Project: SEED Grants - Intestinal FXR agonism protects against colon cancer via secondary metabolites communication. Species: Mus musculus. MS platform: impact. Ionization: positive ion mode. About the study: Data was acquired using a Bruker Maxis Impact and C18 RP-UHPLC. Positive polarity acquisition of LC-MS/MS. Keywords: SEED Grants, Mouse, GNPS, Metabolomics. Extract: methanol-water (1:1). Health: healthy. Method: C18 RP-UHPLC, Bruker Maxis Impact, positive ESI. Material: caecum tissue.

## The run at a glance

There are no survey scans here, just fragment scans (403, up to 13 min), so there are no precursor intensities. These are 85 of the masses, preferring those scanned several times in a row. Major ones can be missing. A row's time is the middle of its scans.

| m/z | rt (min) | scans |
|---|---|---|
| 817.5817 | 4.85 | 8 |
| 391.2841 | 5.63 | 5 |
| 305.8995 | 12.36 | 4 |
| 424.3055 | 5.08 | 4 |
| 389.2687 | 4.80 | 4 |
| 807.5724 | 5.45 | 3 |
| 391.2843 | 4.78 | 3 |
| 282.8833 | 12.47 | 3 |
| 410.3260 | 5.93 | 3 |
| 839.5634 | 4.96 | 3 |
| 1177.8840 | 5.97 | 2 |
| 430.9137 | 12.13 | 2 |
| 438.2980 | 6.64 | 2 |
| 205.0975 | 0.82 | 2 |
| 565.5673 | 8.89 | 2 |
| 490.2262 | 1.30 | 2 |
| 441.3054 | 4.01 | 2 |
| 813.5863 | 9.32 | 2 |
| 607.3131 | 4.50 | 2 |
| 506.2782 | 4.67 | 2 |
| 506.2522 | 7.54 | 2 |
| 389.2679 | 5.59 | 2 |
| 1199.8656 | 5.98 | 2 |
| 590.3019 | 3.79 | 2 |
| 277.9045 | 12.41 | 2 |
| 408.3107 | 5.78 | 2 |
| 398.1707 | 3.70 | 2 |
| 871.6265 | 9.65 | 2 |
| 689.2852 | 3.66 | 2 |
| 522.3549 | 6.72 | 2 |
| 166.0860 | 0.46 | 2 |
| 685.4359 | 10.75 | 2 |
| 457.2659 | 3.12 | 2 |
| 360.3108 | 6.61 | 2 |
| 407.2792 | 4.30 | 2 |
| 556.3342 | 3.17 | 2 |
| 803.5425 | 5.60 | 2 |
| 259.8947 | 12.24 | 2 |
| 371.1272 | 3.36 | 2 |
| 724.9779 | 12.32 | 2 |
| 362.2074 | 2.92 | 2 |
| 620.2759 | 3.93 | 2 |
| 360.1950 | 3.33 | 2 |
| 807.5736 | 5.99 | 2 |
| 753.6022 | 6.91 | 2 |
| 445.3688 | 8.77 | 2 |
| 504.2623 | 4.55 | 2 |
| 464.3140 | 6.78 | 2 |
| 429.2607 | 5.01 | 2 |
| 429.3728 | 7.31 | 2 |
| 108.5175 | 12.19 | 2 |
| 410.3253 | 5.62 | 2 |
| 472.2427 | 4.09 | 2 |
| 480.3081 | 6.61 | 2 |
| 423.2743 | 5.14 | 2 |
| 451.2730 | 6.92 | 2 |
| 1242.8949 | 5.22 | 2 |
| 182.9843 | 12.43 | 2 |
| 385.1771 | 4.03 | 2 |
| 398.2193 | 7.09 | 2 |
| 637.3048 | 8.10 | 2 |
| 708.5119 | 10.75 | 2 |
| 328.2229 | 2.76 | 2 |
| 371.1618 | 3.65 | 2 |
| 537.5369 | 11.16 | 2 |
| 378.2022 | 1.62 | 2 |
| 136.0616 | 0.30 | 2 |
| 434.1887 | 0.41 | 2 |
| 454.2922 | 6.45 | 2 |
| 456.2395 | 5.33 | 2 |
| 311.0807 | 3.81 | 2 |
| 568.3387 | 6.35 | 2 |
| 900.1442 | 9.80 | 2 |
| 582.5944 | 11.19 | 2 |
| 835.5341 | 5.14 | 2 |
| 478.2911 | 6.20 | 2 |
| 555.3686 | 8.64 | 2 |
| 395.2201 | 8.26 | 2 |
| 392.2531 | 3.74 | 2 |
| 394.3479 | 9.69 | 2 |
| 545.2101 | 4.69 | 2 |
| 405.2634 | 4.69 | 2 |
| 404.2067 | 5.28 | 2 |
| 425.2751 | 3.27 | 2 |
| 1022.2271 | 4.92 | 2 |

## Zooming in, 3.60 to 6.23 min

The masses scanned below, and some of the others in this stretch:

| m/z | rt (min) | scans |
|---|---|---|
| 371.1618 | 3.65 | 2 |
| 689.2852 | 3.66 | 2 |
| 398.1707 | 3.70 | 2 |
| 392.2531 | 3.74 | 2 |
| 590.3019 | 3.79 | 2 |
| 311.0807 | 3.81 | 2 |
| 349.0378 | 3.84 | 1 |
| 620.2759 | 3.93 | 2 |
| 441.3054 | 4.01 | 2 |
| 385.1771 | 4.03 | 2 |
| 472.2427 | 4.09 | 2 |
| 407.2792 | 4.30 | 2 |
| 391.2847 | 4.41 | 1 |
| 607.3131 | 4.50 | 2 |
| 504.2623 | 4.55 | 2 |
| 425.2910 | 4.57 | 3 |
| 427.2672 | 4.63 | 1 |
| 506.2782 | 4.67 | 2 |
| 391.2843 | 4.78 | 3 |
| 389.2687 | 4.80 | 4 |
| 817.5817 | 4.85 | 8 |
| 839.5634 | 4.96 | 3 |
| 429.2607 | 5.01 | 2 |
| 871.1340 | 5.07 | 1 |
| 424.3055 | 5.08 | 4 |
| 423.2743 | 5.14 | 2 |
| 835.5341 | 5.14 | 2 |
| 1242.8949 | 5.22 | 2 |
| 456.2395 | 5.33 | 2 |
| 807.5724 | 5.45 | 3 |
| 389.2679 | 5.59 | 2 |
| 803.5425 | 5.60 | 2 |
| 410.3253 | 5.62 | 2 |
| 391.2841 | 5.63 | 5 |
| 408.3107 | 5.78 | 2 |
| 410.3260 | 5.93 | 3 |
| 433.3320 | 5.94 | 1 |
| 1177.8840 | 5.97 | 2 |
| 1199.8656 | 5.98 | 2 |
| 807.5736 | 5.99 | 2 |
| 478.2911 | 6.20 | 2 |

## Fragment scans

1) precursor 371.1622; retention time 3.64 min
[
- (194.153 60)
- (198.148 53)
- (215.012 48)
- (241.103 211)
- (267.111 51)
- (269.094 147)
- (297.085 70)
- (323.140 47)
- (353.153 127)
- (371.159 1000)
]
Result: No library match. Formula: undetermined.

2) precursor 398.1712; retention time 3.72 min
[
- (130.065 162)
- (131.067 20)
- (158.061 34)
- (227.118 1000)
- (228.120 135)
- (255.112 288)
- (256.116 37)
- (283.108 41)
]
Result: Ion C21H24N3O5+, likely [M+H]+ of C21H23N3O5; structure open.
Peak formulas, by exact mass: m/z 130.065 C9H8N+ | m/z 227.118 C14H15N2O+ | m/z 255.112 C15H15N2O2+ | m/z 283.108 C16H15N2O3+
Chance of each structure for C21H23N3O5 [M+H]+: O=C(Cc1c[nH]c2ccccc12)C(=O)N1CCCC1C(=O)N1CCCC1C(=O)O (in silico), p=21% | none of these, p=79%

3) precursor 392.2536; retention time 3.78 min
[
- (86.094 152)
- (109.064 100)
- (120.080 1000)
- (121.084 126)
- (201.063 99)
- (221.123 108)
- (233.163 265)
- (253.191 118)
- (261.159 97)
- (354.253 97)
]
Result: Best ion formula, uncertain: C21H34N3O4+. A better scan would help confirm this.
Peak formulas, by exact mass: m/z 109.064 C7H9O+ | m/z 120.080 C8H10N+ | m/z 253.191 C14H25N2O2+ | m/z 261.159 C15H21N2O2+
Chance of each structure for C21H33N3O4 [M+H]+: Ile-Phe-Leu, CCC(C)C(N)C(=O)NC(Cc1ccccc1)C(=O)NC(CC(C)C)C(=O)O, p=5% | Phe-Leu-Leu, CC(C)CC(NC(=O)C(CC(C)C)NC(=O)C(N)Cc1ccccc1)C(=O)O, p=5% | Phe-Leu-Ile, CCC(C)C(NC(=O)C(CC(C)C)NC(=O)C(N)Cc1ccccc1)C(=O)O, p=4% | Phe-Ile-Ile, CCC(C)C(NC(=O)C(NC(=O)C(N)Cc1ccccc1)C(C)CC)C(=O)O, p=3% | none of these, p=83%

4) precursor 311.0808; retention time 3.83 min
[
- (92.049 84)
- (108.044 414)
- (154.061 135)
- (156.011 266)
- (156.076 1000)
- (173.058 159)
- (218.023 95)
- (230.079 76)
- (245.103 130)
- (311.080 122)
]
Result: [M+H]+ of C12H14N4O4S, probably Sulfadimethoxine, COc1cc(NS(=O)(=O)c2ccc(N)cc2)nc(OC)n1.
Peak formulas, by exact mass: m/z 92.049 C6H6N+ (piece *c1ccc(N)cc1) | m/z 108.044 C6H6NO+ | m/z 154.061 C6H8N3O2+ (piece *Nc1cc(OC)nc(OC)n1) | m/z 156.011 C6H6NO2S+ (piece *S(=O)(=O)c1ccc(N)cc1) | m/z 156.076 C6H10N3O2+ (piece *Nc1cc(OC)nc(OC)n1) | m/z 173.058 C9H7N3O+• | m/z 218.023 C6H8N3O4S+ (piece *S(=O)(=O)Nc1cc(OC)nc(OC)n1) | m/z 245.103 C12H13N4O2+ (loss of H2O2S) | m/z 311.080 C12H15N4O4S+ (precursor)
Chance of each structure for C12H14N4O4S [M+H]+: Sulfadimethoxine, COc1cc(NS(=O)(=O)c2ccc(N)cc2)nc(OC)n1, p=79% | sulphamoprine, COc1cc(OC)nc(NS(=O)(=O)c2ccc(N)cc2)n1, p=9% | Sulfadoxine, COc1ncnc(NS(=O)(=O)c2ccc(N)cc2)c1OC, p=5% | none of these, p=7%

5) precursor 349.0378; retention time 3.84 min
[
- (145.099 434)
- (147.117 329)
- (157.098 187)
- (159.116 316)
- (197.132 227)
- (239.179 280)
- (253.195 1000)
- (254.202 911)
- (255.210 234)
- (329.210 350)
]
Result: Comes out with scan 4, and together they fit one molecule, C12H14N4O4S, as [M+H]+ there and [M+K]+ here. Going by this scan only: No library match. Formula: undetermined.

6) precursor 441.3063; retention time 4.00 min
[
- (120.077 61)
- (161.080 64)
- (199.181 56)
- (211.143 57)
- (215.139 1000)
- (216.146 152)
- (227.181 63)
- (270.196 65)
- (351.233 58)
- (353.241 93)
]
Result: Best ion formula, uncertain: C22H41N4O5+. A better scan would help confirm this.

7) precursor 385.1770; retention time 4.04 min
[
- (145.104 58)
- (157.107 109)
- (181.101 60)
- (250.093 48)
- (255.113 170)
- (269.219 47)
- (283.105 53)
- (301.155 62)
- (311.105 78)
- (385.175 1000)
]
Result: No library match. Formula: undetermined.

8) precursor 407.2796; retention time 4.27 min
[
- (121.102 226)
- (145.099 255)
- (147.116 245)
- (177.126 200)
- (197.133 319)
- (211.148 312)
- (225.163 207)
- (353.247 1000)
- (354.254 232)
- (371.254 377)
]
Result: Ion C24H39O5+, likely [M+H]+ of C24H38O5; structure open.

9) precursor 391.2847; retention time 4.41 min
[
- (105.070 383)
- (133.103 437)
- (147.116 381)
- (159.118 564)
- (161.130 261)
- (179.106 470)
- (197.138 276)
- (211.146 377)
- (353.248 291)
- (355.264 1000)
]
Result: Best ion formula, uncertain: C24H39O4+.

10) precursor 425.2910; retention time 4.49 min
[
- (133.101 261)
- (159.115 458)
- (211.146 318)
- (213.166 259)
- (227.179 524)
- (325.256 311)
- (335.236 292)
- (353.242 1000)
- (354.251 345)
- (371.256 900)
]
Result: Composition C24H41O6+; not identified further. A better scan would help confirm this.

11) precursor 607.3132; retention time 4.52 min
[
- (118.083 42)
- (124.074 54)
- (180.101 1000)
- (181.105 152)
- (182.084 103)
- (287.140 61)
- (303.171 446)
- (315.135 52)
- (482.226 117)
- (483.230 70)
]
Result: Ion C33H43N4O7+, likely [M+H]+ of C33H42N4O7; structure open.
Peak formulas, by exact mass: m/z 124.074 C7H10NO+ | m/z 180.101 C10H14NO2+ | m/z 182.084 C12H10N2+• | m/z 303.171 C20H21N3+•

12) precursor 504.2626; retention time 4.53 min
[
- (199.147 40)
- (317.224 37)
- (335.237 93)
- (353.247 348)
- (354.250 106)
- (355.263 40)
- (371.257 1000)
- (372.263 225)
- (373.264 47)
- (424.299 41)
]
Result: Composition C24H42NO8S+; not identified further. A better scan would help confirm this. Much of the strong signal is not assigned to this ion.

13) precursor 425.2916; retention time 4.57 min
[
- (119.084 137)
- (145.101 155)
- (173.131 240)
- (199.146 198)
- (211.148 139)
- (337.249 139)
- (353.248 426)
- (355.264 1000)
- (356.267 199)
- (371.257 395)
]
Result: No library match. Formula: undetermined. Low-mass fragments fit 145.101 C11H13+.

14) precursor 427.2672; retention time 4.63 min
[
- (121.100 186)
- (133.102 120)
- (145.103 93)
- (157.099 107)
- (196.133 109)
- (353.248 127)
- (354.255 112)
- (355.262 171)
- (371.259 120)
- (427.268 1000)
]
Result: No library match. Formula: undetermined.

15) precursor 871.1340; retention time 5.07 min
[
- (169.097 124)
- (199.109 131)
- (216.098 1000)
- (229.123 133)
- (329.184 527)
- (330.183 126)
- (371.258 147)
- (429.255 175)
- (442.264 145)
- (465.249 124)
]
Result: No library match. Formula: undetermined. Low-mass fragments fit 169.097 C8H13N2O2+.

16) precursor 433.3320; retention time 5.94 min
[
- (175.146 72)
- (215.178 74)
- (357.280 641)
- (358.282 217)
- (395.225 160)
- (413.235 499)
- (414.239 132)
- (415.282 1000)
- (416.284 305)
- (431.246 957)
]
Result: Best ion formula, uncertain: C27H45O4+. A better scan would help confirm this. Much of the strong signal is not assigned to this ion.

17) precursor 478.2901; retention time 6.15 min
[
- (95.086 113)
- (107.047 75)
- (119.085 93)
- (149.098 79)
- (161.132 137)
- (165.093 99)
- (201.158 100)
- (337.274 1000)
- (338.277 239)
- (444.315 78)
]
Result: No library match. Formula: undetermined. Low-mass fragments fit 161.132 C12H17+, 119.085 C9H11+, 95.086 C7H11+.

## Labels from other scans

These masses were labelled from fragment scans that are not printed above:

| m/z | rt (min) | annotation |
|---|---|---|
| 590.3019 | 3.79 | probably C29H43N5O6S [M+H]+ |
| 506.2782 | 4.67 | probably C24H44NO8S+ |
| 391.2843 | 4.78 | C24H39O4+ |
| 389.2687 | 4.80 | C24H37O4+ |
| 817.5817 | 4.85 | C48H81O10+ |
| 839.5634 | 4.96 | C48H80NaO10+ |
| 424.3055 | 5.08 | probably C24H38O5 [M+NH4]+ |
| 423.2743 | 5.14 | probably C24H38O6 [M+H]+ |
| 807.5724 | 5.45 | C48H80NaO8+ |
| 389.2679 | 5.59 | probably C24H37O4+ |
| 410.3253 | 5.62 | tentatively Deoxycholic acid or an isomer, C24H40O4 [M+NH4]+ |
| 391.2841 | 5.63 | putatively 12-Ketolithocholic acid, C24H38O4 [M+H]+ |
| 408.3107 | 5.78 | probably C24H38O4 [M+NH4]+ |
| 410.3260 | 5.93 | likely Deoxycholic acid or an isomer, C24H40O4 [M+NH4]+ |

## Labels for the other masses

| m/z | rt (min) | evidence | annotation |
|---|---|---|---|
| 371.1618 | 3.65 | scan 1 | unknown |
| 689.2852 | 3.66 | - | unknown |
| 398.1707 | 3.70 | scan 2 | probably C21H23N3O5 [M+H]+ |
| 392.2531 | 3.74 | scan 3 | tentatively C21H34N3O4+ |
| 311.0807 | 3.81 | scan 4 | likely Sulfadimethoxine, C12H14N4O4S [M+H]+, often an added standard |
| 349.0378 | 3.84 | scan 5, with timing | probably [M+K]+ of the molecule that gives 311.0807 (likely Sulfadimethoxine), often an added standard |
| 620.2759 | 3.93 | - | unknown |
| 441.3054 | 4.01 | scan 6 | tentatively C22H41N4O5+ |
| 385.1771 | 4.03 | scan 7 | unknown |
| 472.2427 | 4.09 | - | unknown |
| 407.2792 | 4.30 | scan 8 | probably C24H38O5 [M+H]+ |
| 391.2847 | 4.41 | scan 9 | tentatively C24H39O4+ |
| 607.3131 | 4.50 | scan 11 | probably C33H42N4O7 [M+H]+ |
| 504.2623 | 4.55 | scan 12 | probably C24H42NO8S+ (the spectrum may be mixed) |
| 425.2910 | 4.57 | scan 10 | probably C24H41O6+ |
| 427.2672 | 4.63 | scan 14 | unknown |
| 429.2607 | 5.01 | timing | probably [M+Na]+ of the molecule that gives 424.3055 (C24H38O5) |
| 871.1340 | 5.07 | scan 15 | unknown |
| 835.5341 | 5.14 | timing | probably [2M+Na]+ of the molecule that gives 424.3055 (C24H38O5) |
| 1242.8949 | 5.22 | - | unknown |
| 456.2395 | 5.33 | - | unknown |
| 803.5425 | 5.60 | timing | probably [2M+Na]+ of the molecule that gives 391.2841 (putatively 12-Ketolithocholic acid) |
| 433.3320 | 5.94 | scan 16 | tentatively C27H45O4+ (the spectrum may be mixed) |
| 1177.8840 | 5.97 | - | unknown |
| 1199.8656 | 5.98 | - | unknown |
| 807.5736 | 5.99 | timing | probably [2M+Na]+ of the molecule that gives 410.3260 (likely Deoxycholic acid or an isomer) |
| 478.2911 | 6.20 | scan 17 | unknown |

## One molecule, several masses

- At 3.81 min, 2 masses probably come from one molecule, likely Sulfadimethoxine (C12H14N4O4S), often an added standard: 311.0807 [M+H]+ and 349.0378 [M+K]+.
- At 5.08 min, 3 masses probably come from one molecule, C24H38O5: 424.3055 [M+NH4]+, 429.2607 [M+Na]+ and 835.5341 [2M+Na]+.
- At 5.63 min, 2 masses probably come from one molecule, putatively 12-Ketolithocholic acid (C24H38O4): 391.2841 [M+H]+ and 803.5425 [2M+Na]+.
- At 5.93 min, 2 masses probably come from one molecule, likely Deoxycholic acid or an isomer (C24H40O4): 410.3260 [M+NH4]+ and 807.5736 [2M+Na]+.